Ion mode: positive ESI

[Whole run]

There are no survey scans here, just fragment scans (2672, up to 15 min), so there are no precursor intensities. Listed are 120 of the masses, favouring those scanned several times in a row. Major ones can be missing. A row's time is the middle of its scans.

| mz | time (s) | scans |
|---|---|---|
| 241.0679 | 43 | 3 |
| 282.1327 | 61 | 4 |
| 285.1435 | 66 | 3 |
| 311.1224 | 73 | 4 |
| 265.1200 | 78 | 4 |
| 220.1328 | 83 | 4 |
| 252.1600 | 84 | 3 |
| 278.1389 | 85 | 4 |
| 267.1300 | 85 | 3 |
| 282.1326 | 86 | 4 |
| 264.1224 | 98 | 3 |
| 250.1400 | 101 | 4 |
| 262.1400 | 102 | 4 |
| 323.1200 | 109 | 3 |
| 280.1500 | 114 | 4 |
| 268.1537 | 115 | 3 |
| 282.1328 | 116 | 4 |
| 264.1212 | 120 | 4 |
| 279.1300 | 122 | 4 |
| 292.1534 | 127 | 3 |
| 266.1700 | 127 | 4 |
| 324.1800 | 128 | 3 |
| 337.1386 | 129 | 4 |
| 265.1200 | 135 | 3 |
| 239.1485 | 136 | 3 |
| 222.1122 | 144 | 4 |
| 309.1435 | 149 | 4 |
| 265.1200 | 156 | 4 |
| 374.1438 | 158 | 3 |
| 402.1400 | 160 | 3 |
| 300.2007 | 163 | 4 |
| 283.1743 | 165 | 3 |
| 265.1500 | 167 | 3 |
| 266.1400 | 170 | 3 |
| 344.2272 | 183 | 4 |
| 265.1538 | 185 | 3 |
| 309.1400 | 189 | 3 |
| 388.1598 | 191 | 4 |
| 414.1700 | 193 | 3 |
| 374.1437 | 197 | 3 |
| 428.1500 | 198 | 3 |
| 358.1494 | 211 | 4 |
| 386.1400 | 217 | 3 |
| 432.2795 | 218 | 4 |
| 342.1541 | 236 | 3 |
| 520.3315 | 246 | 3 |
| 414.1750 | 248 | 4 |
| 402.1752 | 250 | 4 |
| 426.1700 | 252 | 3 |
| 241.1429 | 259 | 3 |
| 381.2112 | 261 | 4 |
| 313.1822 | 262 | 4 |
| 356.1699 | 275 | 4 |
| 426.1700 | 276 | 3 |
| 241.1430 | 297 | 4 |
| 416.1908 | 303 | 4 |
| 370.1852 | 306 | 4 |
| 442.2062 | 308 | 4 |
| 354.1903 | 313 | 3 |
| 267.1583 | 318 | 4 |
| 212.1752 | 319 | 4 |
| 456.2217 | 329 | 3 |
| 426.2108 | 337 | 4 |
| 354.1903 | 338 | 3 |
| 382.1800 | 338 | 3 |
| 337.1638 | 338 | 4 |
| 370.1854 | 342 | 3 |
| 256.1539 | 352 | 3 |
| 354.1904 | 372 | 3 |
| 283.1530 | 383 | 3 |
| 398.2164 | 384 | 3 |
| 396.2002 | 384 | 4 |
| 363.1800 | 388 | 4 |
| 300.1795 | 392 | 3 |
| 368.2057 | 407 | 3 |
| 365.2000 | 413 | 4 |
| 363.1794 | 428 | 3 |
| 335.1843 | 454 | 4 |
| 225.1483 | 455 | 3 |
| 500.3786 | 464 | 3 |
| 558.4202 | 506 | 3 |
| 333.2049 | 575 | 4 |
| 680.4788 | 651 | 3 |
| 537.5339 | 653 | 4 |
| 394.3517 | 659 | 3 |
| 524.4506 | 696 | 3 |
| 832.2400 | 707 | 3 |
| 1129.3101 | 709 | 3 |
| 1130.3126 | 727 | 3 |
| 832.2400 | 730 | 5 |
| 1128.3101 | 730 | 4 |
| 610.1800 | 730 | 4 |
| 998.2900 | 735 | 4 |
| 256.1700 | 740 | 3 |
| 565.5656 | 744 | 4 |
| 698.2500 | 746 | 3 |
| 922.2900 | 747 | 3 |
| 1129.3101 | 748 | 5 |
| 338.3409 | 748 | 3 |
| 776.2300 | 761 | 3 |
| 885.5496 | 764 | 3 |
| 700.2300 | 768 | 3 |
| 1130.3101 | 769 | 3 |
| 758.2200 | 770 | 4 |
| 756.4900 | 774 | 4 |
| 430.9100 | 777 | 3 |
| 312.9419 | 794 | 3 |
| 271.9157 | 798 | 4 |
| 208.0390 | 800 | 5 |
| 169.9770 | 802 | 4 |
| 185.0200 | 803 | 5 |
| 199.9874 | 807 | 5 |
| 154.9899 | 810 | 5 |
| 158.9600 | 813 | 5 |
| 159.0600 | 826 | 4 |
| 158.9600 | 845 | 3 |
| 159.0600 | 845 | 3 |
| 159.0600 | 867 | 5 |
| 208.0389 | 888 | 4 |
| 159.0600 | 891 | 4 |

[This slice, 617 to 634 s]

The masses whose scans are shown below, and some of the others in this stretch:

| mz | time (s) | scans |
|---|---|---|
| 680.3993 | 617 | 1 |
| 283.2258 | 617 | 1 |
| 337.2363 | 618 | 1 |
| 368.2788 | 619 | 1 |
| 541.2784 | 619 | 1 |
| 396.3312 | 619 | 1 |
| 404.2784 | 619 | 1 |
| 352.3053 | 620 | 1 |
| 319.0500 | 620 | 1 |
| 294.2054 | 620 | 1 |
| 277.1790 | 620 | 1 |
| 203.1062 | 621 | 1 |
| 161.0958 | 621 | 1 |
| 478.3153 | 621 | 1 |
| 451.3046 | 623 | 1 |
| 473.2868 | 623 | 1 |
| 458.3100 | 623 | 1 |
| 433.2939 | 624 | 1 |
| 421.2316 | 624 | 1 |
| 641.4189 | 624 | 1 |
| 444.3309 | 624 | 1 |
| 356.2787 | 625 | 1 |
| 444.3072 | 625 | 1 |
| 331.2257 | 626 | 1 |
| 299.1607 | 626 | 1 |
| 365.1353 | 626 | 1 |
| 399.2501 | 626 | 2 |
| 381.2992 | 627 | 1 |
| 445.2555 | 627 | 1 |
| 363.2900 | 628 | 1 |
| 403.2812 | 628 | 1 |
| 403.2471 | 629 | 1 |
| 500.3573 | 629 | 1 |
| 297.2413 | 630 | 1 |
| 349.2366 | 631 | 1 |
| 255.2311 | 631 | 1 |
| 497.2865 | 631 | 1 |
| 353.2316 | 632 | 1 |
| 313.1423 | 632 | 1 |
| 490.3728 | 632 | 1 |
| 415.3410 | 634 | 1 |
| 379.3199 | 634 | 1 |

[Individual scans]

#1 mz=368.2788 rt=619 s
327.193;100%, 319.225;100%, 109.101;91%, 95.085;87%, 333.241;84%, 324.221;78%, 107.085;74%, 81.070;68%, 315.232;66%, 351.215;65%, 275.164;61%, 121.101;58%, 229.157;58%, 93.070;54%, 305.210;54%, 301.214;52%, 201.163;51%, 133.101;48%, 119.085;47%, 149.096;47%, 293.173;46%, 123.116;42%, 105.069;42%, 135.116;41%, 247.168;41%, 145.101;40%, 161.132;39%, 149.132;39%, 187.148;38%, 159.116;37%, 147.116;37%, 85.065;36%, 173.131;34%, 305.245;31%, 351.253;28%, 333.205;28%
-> Likely formula C21H34O4 ([M+NH4]+, ion C21H38NO4+). Confidence 0.97.
Peaks: 81.070 C6H9+; 85.065 C5H9O+; 93.070 C7H9+; 95.085 C7H11+; 105.069 C8H9+; 107.085 C8H11+; 109.101 C8H13+; 119.085 C9H11+; 123.116 C9H15+; 135.116 C10H15+; 147.116 C11H15+; 149.096 C10H13O+; 149.132 C11H17+; 159.116 C12H15+; 161.132 C12H17+; 173.131 C13H17+; 187.148 C14H19+; 201.163 C15H21+; 301.214 C20H29O2+; 305.210 C19H29O3+; 315.232 C21H31O2+ loss of 2 H2O + NH3; 333.241 C21H33O3+ loss of H2O + NH3; 351.253 C21H35O4+ loss of NH3

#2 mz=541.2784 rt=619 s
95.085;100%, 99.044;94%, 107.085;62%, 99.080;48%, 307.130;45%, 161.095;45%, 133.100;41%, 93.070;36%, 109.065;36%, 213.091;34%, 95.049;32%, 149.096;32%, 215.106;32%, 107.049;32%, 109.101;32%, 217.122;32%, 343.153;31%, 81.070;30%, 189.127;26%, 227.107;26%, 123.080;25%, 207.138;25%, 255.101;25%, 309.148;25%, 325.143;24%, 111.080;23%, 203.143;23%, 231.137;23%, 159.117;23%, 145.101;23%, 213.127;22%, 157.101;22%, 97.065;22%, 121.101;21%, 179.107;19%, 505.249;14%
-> The ion is C31H41O8+. Confidence 0.99.
Peaks: 81.070 C6H9+; 93.070 C7H9+; 95.049 C6H7O+; 95.085 C7H11+; 97.065 C6H9O+; 99.044 C5H7O2+; 99.080 C6H11O+; 107.049 C7H7O+; 107.085 C8H11+; 109.065 C7H9O+; 109.101 C8H13+; 111.080 C7H11O+; 123.080 C8H11O+; 149.096 C10H13O+; 157.101 C12H13+; 159.117 C12H15+; 161.095 C11H13O+; 179.107 C11H15O2+; 189.127 C13H17O+; 203.143 C14H19O+; 207.138 C13H19O2+; 213.091 C14H13O2+; 213.127 C15H17O+; 215.106 C14H15O2+; 217.122 C14H17O2+; 227.107 C15H15O2+; 231.137 C15H19O2+; 255.101 C16H15O3+; 309.148 C20H21O3+; 325.143 C20H21O4+; 343.153 C20H23O5+

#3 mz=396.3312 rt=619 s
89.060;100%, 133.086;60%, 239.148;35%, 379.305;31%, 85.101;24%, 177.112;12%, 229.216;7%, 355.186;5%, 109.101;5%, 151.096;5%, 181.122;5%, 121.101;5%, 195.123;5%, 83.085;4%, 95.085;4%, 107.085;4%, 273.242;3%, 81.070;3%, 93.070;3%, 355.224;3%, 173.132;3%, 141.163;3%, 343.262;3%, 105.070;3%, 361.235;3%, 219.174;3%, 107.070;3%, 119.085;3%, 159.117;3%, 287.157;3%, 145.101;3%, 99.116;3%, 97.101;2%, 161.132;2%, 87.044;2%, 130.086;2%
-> Likely formula C20H42O6 ([M+NH4]+, ion C20H46NO6+). Confidence 0.94. Class: Organooxygen compounds.
Ranked candidates for C20H42O6 [M+NH4]+: 0.52 2-[2-[2-[2-(2-decoxyethoxy)ethoxy]ethoxy]ethoxy]ethanol, CCCCCCCCCCOCCOCCOCCOCCOCCO; 0.06 CCCCC(C)CCCCOCCOCCOCCOCCOCCO; 0.05 CCCCCCC(C)CCOCCOCCOCCOCCOCCO; 0.04 CC(C)CCCCCCCOCCOCCOCCOCCOCCO; 0.04 CCCCCC(C)CCCOCCOCCOCCOCCOCCO; 0.29 none of these
Peaks: 83.085 C6H11+; 85.101 C6H13+; 89.060 C4H9O2+; 95.085 C7H11+; 107.085 C8H11+; 109.101 C8H13+; 151.096 C6H15O4+; 177.112 C8H17O4+; 181.122 C11H17O2+; 239.148 C10H23O6+; 379.305 C20H43O6+ loss of NH3

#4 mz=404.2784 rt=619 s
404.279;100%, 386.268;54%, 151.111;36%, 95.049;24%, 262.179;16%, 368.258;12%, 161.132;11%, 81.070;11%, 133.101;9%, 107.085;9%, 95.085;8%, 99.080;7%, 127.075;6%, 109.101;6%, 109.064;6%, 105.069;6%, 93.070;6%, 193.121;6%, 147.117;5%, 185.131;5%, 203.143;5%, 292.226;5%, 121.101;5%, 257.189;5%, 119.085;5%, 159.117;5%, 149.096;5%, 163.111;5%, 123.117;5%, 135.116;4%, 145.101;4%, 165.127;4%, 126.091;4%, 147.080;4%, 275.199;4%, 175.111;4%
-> The ion is C24H38NO4+. Confidence 0.99.
Peaks: 81.070 C6H9+; 93.070 C7H9+; 95.049 C6H7O+; 95.085 C7H11+; 99.080 C6H11O+; 105.069 C8H9+; 107.085 C8H11+; 109.064 C7H9O+; 109.101 C8H13+; 119.085 C9H11+; 123.117 C9H15+; 126.091 C7H12NO+; 127.075 C7H11O2+; 135.116 C10H15+; 147.080 C10H11O+; 147.117 C11H15+; 149.096 C10H13O+; 151.111 C10H15O+; 159.117 C12H15+; 161.132 C12H17+; 163.111 C11H15O+; 165.127 C11H17O+; 175.111 C12H15O+; 185.131 C14H17+; 193.121 C12H17O2+; 203.143 C14H19O+; 257.189 C18H25O+; 262.179 C16H24NO2+; 275.199 C18H27O2+; 292.226 C18H30NO2+; 368.258 C24H34NO2+ loss of 2 H2O; 386.268 C24H36NO3+ loss of H2O; 404.279 C24H38NO4+ (precursor)

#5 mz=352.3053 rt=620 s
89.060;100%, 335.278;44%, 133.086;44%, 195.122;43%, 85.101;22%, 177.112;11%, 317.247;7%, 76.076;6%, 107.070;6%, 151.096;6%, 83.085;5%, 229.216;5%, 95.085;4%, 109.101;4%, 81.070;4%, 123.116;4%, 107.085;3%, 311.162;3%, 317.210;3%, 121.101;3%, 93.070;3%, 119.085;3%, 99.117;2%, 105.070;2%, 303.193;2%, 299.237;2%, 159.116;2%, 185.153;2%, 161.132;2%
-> Likely formula C18H38O5 ([M+NH4]+, ion C18H42NO5+). Confidence 0.97. Class: Organooxygen compounds.
Ranked candidates for C18H38O5 [M+NH4]+: 0.37 2-[2-[2-(2-decoxyethoxy)ethoxy]ethoxy]ethanol, CCCCCCCCCCOCCOCCOCCOCCO; 0.05 2-[2-[2-[2-(8-methylnonoxy)ethoxy]ethoxy]ethoxy]ethanol, CC(C)CCCCCCCOCCOCCOCCOCCO; 0.58 none of these
Peaks: 81.070 C6H9+; 83.085 C6H11+; 85.101 C6H13+; 95.085 C7H11+; 107.070 C4H11O3+; 109.101 C8H13+; 151.096 C6H15O4+; 195.122 C8H19O5+; 335.278 C18H39O5+ loss of NH3

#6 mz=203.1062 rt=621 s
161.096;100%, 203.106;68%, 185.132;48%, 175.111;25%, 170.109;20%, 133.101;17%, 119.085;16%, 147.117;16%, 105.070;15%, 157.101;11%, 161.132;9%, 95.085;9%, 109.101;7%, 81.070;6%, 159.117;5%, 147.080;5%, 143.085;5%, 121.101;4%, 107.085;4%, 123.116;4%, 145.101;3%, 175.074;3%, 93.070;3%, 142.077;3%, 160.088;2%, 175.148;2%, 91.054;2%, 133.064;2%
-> The ion is C13H15O2+. Confidence 1.00.
Peaks: 81.070 C6H9+; 95.085 C7H11+; 105.070 C8H9+ loss of C5H6O2; 119.085 C9H11+ loss of C4H4O2; 143.085 C11H11+ loss of C2H4O2; 147.080 C10H11O+ loss of C3H4O; 147.117 C11H15+ loss of C2O2; 157.101 C12H13+ loss of CH2O2; 159.117 C12H15+ loss of CO2; 161.096 C11H13O+ loss of C2H2O; 175.111 C12H15O+ loss of CO; 203.106 C13H15O2+ (precursor)

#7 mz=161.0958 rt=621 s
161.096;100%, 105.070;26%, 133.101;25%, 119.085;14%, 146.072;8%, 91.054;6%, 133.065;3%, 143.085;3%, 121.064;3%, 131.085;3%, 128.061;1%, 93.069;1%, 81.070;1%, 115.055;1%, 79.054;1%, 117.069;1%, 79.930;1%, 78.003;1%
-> The ion is C11H13O+. Confidence 1.00.
Peaks: 91.054 C7H7+ loss of C4H6O; 105.070 C8H9+ loss of C3H4O; 119.085 C9H11+ loss of C2H2O; 121.064 C8H9O+ loss of C3H4; 131.085 C10H11+ loss of CH2O; 133.065 C9H9O+ loss of C2H4; 143.085 C11H11+ loss of H2O; 146.072 C10H10O+•; 161.096 C11H13O+ (precursor)

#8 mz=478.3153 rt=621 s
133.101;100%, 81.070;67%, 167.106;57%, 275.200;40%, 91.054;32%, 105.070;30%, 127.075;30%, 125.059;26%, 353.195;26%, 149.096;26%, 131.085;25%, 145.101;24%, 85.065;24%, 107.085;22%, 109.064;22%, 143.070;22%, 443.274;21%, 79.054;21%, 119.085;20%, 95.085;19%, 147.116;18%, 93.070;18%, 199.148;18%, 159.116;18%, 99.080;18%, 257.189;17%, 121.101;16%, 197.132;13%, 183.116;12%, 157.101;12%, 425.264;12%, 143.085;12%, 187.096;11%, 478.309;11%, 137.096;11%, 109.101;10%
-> The ion is C27H44NO6+. Confidence 0.99.
Peaks: 79.054 C6H7+; 81.070 C6H9+; 85.065 C5H9O+; 91.054 C7H7+; 93.070 C7H9+; 95.085 C7H11+; 99.080 C6H11O+; 105.070 C8H9+; 107.085 C8H11+; 109.064 C7H9O+; 109.101 C8H13+; 119.085 C9H11+; 125.059 C7H9O2+; 127.075 C7H11O2+; 131.085 C10H11+; 137.096 C9H13O+; 143.070 C7H11O3+; 143.085 C11H11+; 147.116 C11H15+; 149.096 C10H13O+; 157.101 C12H13+; 159.116 C12H15+; 167.106 C10H15O2+; 183.116 C14H15+; 187.096 C9H15O4+; 197.132 C15H17+; 199.148 C15H19+; 257.189 C18H25O+; 275.200 C18H27O2+; 353.195 C19H29O6+

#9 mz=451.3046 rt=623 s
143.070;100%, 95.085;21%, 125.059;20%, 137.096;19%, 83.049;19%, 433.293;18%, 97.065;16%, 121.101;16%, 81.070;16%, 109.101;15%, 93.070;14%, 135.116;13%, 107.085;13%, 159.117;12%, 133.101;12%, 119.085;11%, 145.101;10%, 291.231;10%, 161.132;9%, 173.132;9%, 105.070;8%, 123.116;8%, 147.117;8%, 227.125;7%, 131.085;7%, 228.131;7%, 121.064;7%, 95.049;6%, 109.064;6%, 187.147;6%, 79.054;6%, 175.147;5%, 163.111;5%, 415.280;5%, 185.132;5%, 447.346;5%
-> The ion is C26H43O6+. Confidence 0.97.
Peaks: 79.054 C6H7+; 81.070 C6H9+; 83.049 C5H7O+; 93.070 C7H9+; 95.049 C6H7O+; 95.085 C7H11+; 97.065 C6H9O+; 105.070 C8H9+; 107.085 C8H11+; 109.064 C7H9O+; 109.101 C8H13+; 119.085 C9H11+; 121.064 C8H9O+; 123.116 C9H15+; 125.059 C7H9O2+; 131.085 C10H11+; 135.116 C10H15+; 137.096 C9H13O+; 143.070 C7H11O3+; 147.117 C11H15+; 159.117 C12H15+; 161.132 C12H17+; 163.111 C11H15O+; 173.132 C13H17+; 175.147 C13H19+; 185.132 C14H17+; 187.147 C14H19+; 291.231 C19H31O2+; 433.293 C26H41O5+ loss of H2O

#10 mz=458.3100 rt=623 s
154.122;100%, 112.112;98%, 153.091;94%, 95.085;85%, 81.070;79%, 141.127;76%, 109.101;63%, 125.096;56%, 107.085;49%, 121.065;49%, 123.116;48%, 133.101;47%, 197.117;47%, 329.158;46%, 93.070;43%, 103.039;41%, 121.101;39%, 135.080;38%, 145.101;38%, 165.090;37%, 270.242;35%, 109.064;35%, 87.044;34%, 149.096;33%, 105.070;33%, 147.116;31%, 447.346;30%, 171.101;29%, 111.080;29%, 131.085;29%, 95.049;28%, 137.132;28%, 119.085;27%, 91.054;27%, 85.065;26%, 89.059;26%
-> Best ion formula, uncertain: C24H44NO7+. Confidence 0.60.
Peaks: 81.070 C6H9+; 85.065 C5H9O+; 87.044 C4H7O2+; 91.054 C7H7+; 93.070 C7H9+; 95.049 C6H7O+; 95.085 C7H11+; 103.039 C4H7O3+; 105.070 C8H9+; 107.085 C8H11+; 109.064 C7H9O+; 109.101 C8H13+; 111.080 C7H11O+; 112.112 C7H14N+; 119.085 C9H11+; 121.065 C8H9O+; 123.116 C9H15+; 125.096 C8H13O+; 131.085 C10H11+; 135.080 C9H11O+; 137.132 C10H17+; 141.127 C9H17O+; 147.116 C11H15+; 149.096 C10H13O+; 153.091 C9H13O2+; 154.122 C9H16NO+; 165.090 C10H13O2+; 171.101 C9H15O3+; 197.117 C11H17O3+; 270.242 C16H32NO2+; 329.158 C16H25O7+

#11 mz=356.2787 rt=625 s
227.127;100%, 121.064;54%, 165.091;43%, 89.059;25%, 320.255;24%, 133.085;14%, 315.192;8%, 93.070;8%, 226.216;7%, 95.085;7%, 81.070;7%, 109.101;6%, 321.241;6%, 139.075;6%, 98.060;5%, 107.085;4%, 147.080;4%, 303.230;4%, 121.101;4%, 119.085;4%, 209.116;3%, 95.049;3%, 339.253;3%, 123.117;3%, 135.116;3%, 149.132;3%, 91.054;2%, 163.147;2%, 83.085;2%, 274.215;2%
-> The ion is C20H38NO4+. Confidence 1.00.
Peaks: 81.070 C6H9+; 93.070 C7H9+; 95.085 C7H11+; 107.085 C8H11+; 109.101 C8H13+; 121.064 C8H9O+; 139.075 C8H11O2+; 165.091 C10H13O2+; 226.216 C14H28NO+; 227.127 C12H19O4+; 321.241 C20H33O3+ loss of H2O + NH3

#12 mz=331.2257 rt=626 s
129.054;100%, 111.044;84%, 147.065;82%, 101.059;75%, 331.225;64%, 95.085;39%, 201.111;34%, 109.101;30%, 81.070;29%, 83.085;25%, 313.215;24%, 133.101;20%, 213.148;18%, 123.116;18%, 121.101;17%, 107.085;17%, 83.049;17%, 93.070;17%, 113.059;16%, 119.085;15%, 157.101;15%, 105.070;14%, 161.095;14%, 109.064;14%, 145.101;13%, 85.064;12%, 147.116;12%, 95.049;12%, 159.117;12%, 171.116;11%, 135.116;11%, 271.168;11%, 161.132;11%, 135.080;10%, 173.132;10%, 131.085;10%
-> The ion is C21H31O3+. Confidence 0.96.
Peaks: 81.070 C6H9+; 83.049 C5H7O+; 83.085 C6H11+; 85.064 C5H9O+; 93.070 C7H9+; 95.049 C6H7O+; 95.085 C7H11+; 101.059 C5H9O2+; 105.070 C8H9+; 107.085 C8H11+; 109.064 C7H9O+; 109.101 C8H13+; 111.044 C6H7O2+; 113.059 C6H9O2+; 119.085 C9H11+; 123.116 C9H15+; 129.054 C6H9O3+; 131.085 C10H11+; 135.080 C9H11O+; 135.116 C10H15+; 147.116 C11H15+; 157.101 C12H13+; 159.117 C12H15+; 161.095 C11H13O+; 161.132 C12H17+; 171.116 C13H15+; 173.132 C13H17+; 213.148 C12H21O3+; 271.168 C18H23O2+ loss of C3H8O; 313.215 C21H29O2+ loss of H2O; 331.225 C21H31O3+ (precursor)

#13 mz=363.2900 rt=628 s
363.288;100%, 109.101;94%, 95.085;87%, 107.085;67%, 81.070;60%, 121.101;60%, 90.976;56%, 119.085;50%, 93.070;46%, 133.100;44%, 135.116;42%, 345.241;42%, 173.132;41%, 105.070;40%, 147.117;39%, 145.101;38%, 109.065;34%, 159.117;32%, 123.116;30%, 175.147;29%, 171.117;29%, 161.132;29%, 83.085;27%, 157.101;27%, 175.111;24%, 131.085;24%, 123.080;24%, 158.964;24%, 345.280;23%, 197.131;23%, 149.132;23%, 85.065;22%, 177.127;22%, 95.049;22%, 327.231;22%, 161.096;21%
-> Best ion formula, uncertain: C23H39O3+. Confidence 0.74.
Peaks: 81.070 C6H9+; 83.085 C6H11+; 85.065 C5H9O+; 93.070 C7H9+; 95.049 C6H7O+; 95.085 C7H11+; 105.070 C8H9+; 107.085 C8H11+; 109.065 C7H9O+; 109.101 C8H13+; 119.085 C9H11+; 123.080 C8H11O+; 123.116 C9H15+; 131.085 C10H11+; 135.116 C10H15+; 147.117 C11H15+; 149.132 C11H17+; 157.101 C12H13+; 159.117 C12H15+; 161.096 C11H13O+; 161.132 C12H17+; 171.117 C13H15+; 173.132 C13H17+; 175.111 C12H15O+; 175.147 C13H19+; 177.127 C12H17O+; 197.131 C15H17+; 363.288 C23H39O3+ (precursor)

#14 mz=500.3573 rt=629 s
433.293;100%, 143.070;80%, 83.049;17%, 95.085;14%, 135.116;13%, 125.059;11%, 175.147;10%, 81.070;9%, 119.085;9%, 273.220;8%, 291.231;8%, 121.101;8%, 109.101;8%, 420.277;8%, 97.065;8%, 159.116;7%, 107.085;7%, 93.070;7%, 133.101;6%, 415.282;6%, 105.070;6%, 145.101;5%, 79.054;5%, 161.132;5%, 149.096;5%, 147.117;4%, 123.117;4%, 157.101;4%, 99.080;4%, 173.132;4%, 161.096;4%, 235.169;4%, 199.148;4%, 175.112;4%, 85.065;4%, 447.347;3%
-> Likely formula C27H46O7 ([M+NH4]+, ion C27H50NO7+). Confidence 0.98.
Peaks: 79.054 C6H7+; 81.070 C6H9+; 83.049 C5H7O+; 93.070 C7H9+; 95.085 C7H11+; 97.065 C6H9O+; 105.070 C8H9+; 107.085 C8H11+; 109.101 C8H13+; 119.085 C9H11+; 123.117 C9H15+; 125.059 C7H9O2+; 135.116 C10H15+; 143.070 C7H11O3+; 147.117 C11H15+; 149.096 C10H13O+; 157.101 C12H13+; 159.116 C12H15+; 161.132 C12H17+; 175.147 C13H19+; 273.220 C19H29O+; 291.231 C19H31O2+; 415.282 C26H39O4+; 433.293 C26H41O5+

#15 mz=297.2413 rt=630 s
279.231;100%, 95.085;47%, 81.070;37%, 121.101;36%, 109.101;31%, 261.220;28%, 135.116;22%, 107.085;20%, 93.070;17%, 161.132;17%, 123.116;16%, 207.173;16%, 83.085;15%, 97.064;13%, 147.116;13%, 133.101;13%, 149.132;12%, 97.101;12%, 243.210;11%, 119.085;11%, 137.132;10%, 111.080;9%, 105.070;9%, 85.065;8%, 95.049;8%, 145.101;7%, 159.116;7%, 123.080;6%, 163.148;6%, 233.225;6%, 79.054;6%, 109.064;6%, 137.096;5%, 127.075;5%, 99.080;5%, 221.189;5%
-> The ion is C18H33O3+. Confidence 1.00.
Peaks: 79.054 C6H7+; 81.070 C6H9+; 83.085 C6H11+; 85.065 C5H9O+; 93.070 C7H9+; 95.049 C6H7O+; 95.085 C7H11+; 97.064 C6H9O+; 97.101 C7H13+; 99.080 C6H11O+; 105.070 C8H9+; 107.085 C8H11+; 109.064 C7H9O+; 109.101 C8H13+; 111.080 C7H11O+; 119.085 C9H11+; 123.080 C8H11O+; 123.116 C9H15+; 127.075 C7H11O2+; 135.116 C10H15+; 137.096 C9H13O+; 137.132 C10H17+; 147.116 C11H15+; 149.132 C11H17+; 159.116 C12H15+; 161.132 C12H17+; 163.148 C12H19+; 207.173 C14H23O+ loss of C4H10O2; 221.189 C15H25O+ loss of C3H8O2; 233.225 C17H29+ loss of CH2O2 + H2O; 243.210 C18H27+ loss of 3 H2O; 261.220 C18H29O+ loss of 2 H2O; 279.231 C18H31O2+ loss of H2O

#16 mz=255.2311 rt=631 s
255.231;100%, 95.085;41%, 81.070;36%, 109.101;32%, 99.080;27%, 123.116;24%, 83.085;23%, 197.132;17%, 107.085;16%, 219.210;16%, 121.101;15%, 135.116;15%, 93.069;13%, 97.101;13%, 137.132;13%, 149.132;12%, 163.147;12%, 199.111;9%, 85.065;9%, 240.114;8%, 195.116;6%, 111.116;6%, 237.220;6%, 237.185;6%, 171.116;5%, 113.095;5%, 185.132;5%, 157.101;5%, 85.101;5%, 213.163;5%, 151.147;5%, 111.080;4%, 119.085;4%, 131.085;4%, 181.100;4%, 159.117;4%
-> The ion is C16H31O2+. Confidence 1.00.
Peaks: 81.070 C6H9+; 83.085 C6H11+; 85.065 C5H9O+; 85.101 C6H13+; 93.069 C7H9+; 95.085 C7H11+; 97.101 C7H13+; 99.080 C6H11O+; 107.085 C8H11+; 109.101 C8H13+; 111.080 C7H11O+; 111.116 C8H15+; 113.095 C7H13O+; 119.085 C9H11+; 123.116 C9H15+; 135.116 C10H15+; 137.132 C10H17+; 151.147 C11H19+; 219.210 C16H27+ loss of 2 H2O; 237.220 C16H29O+ loss of H2O; 255.231 C16H31O2+ (precursor)

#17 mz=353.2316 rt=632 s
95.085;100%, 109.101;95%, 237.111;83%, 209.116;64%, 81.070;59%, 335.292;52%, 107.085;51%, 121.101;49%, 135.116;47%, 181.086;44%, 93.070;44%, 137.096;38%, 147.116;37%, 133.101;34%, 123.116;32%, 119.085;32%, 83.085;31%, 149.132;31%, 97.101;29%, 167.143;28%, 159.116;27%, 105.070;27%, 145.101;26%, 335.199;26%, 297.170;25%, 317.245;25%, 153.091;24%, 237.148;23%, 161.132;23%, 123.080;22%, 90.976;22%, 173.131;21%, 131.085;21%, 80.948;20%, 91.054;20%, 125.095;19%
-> Likely formula C20H32O5 ([M+H]+, ion C20H33O5+). Confidence 0.82.
Peaks: 81.070 C6H9+; 83.085 C6H11+; 91.054 C7H7+; 93.070 C7H9+; 95.085 C7H11+; 97.101 C7H13+; 105.070 C8H9+; 107.085 C8H11+; 109.101 C8H13+; 119.085 C9H11+; 123.080 C8H11O+; 123.116 C9H15+; 125.095 C8H13O+; 131.085 C10H11+; 135.116 C10H15+; 137.096 C9H13O+; 147.116 C11H15+; 149.132 C11H17+; 153.091 C9H13O2+; 159.116 C12H15+; 161.132 C12H17+; 167.143 C11H19O+; 173.131 C13H17+; 181.086 C10H13O3+; 209.116 C12H17O3+; 237.111 C13H17O4+; 237.148 C14H21O3+; 297.170 C16H25O5+ loss of C4H8

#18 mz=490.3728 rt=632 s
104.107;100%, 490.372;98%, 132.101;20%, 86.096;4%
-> The ion is C26H52NO7+. Confidence 0.99.
Peaks: 104.107 C5H14NO+; 132.101 C6H14NO2+; 490.372 C26H52NO7+ (precursor)

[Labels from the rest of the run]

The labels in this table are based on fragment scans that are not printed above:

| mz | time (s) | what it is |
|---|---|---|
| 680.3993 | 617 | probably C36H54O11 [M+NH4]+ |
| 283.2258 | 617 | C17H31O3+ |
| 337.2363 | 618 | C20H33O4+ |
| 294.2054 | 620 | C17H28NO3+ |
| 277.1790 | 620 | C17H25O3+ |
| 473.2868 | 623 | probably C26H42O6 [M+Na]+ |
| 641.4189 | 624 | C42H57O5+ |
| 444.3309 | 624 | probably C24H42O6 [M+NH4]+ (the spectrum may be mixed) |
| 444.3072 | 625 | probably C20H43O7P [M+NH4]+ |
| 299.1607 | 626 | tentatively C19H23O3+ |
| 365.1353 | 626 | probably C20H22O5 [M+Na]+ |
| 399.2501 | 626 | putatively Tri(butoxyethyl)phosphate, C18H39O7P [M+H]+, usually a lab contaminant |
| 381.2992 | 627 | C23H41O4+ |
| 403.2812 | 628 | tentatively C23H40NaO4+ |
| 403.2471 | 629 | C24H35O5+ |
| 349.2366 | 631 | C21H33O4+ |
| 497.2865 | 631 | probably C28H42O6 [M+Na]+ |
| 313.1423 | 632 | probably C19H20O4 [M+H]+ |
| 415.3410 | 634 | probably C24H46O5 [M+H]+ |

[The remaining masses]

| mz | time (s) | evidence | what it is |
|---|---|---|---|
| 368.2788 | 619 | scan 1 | probably C21H34O4 [M+NH4]+ |
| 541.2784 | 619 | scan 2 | C31H41O8+ |
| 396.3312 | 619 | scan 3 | probably C20H42O6 [M+NH4]+ |
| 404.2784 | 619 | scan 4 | C24H38NO4+ |
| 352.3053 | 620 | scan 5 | probably C18H38O5 [M+NH4]+ |
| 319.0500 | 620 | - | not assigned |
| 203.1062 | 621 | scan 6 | C13H15O2+ |
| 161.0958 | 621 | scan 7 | C11H13O+ |
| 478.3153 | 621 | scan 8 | C27H44NO6+ |
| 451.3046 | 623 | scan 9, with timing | probably [M+H]+ of the molecule that gives 473.2868 (C26H42O6) |
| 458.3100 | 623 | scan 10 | tentatively C24H44NO7+ |
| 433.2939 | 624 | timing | probably [M+H-H2O]+ of the molecule that gives 473.2868 (C26H42O6) |
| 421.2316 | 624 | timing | probably [M+Na]+ of the molecule that gives 399.2501 (putatively Tri(butoxyethyl)phosphate), usually a lab contaminant |
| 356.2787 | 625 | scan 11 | C20H38NO4+ |
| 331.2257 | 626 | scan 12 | C21H31O3+ |
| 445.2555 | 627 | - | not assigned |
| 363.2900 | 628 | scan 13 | tentatively C23H39O3+ |
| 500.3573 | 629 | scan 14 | probably C27H46O7 [M+NH4]+ |
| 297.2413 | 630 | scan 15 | C18H33O3+ |
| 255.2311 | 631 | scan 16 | C16H31O2+ |
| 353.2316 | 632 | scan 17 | probably C20H32O5 [M+H]+ |
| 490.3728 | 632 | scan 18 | C26H52NO7+ |
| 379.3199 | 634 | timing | probably [M+H-2H2O]+ of the molecule that gives 415.3410 (C24H46O5) |

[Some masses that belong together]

- At 623 s, 3 masses probably come from one molecule, C26H42O6: 473.2868 [M+Na]+, 451.3046 [M+H]+ and 433.2939 [M+H-H2O]+.
- At 626 s, 2 masses probably come from one molecule, putatively Tri(butoxyethyl)phosphate (C18H39O7P), usually a lab contaminant: 399.2501 [M+H]+ and 421.2316 [M+Na]+.
- At 634 s, 2 masses probably come from one molecule, C24H46O5: 415.3410 [M+H]+ and 379.3199 [M+H-2H2O]+.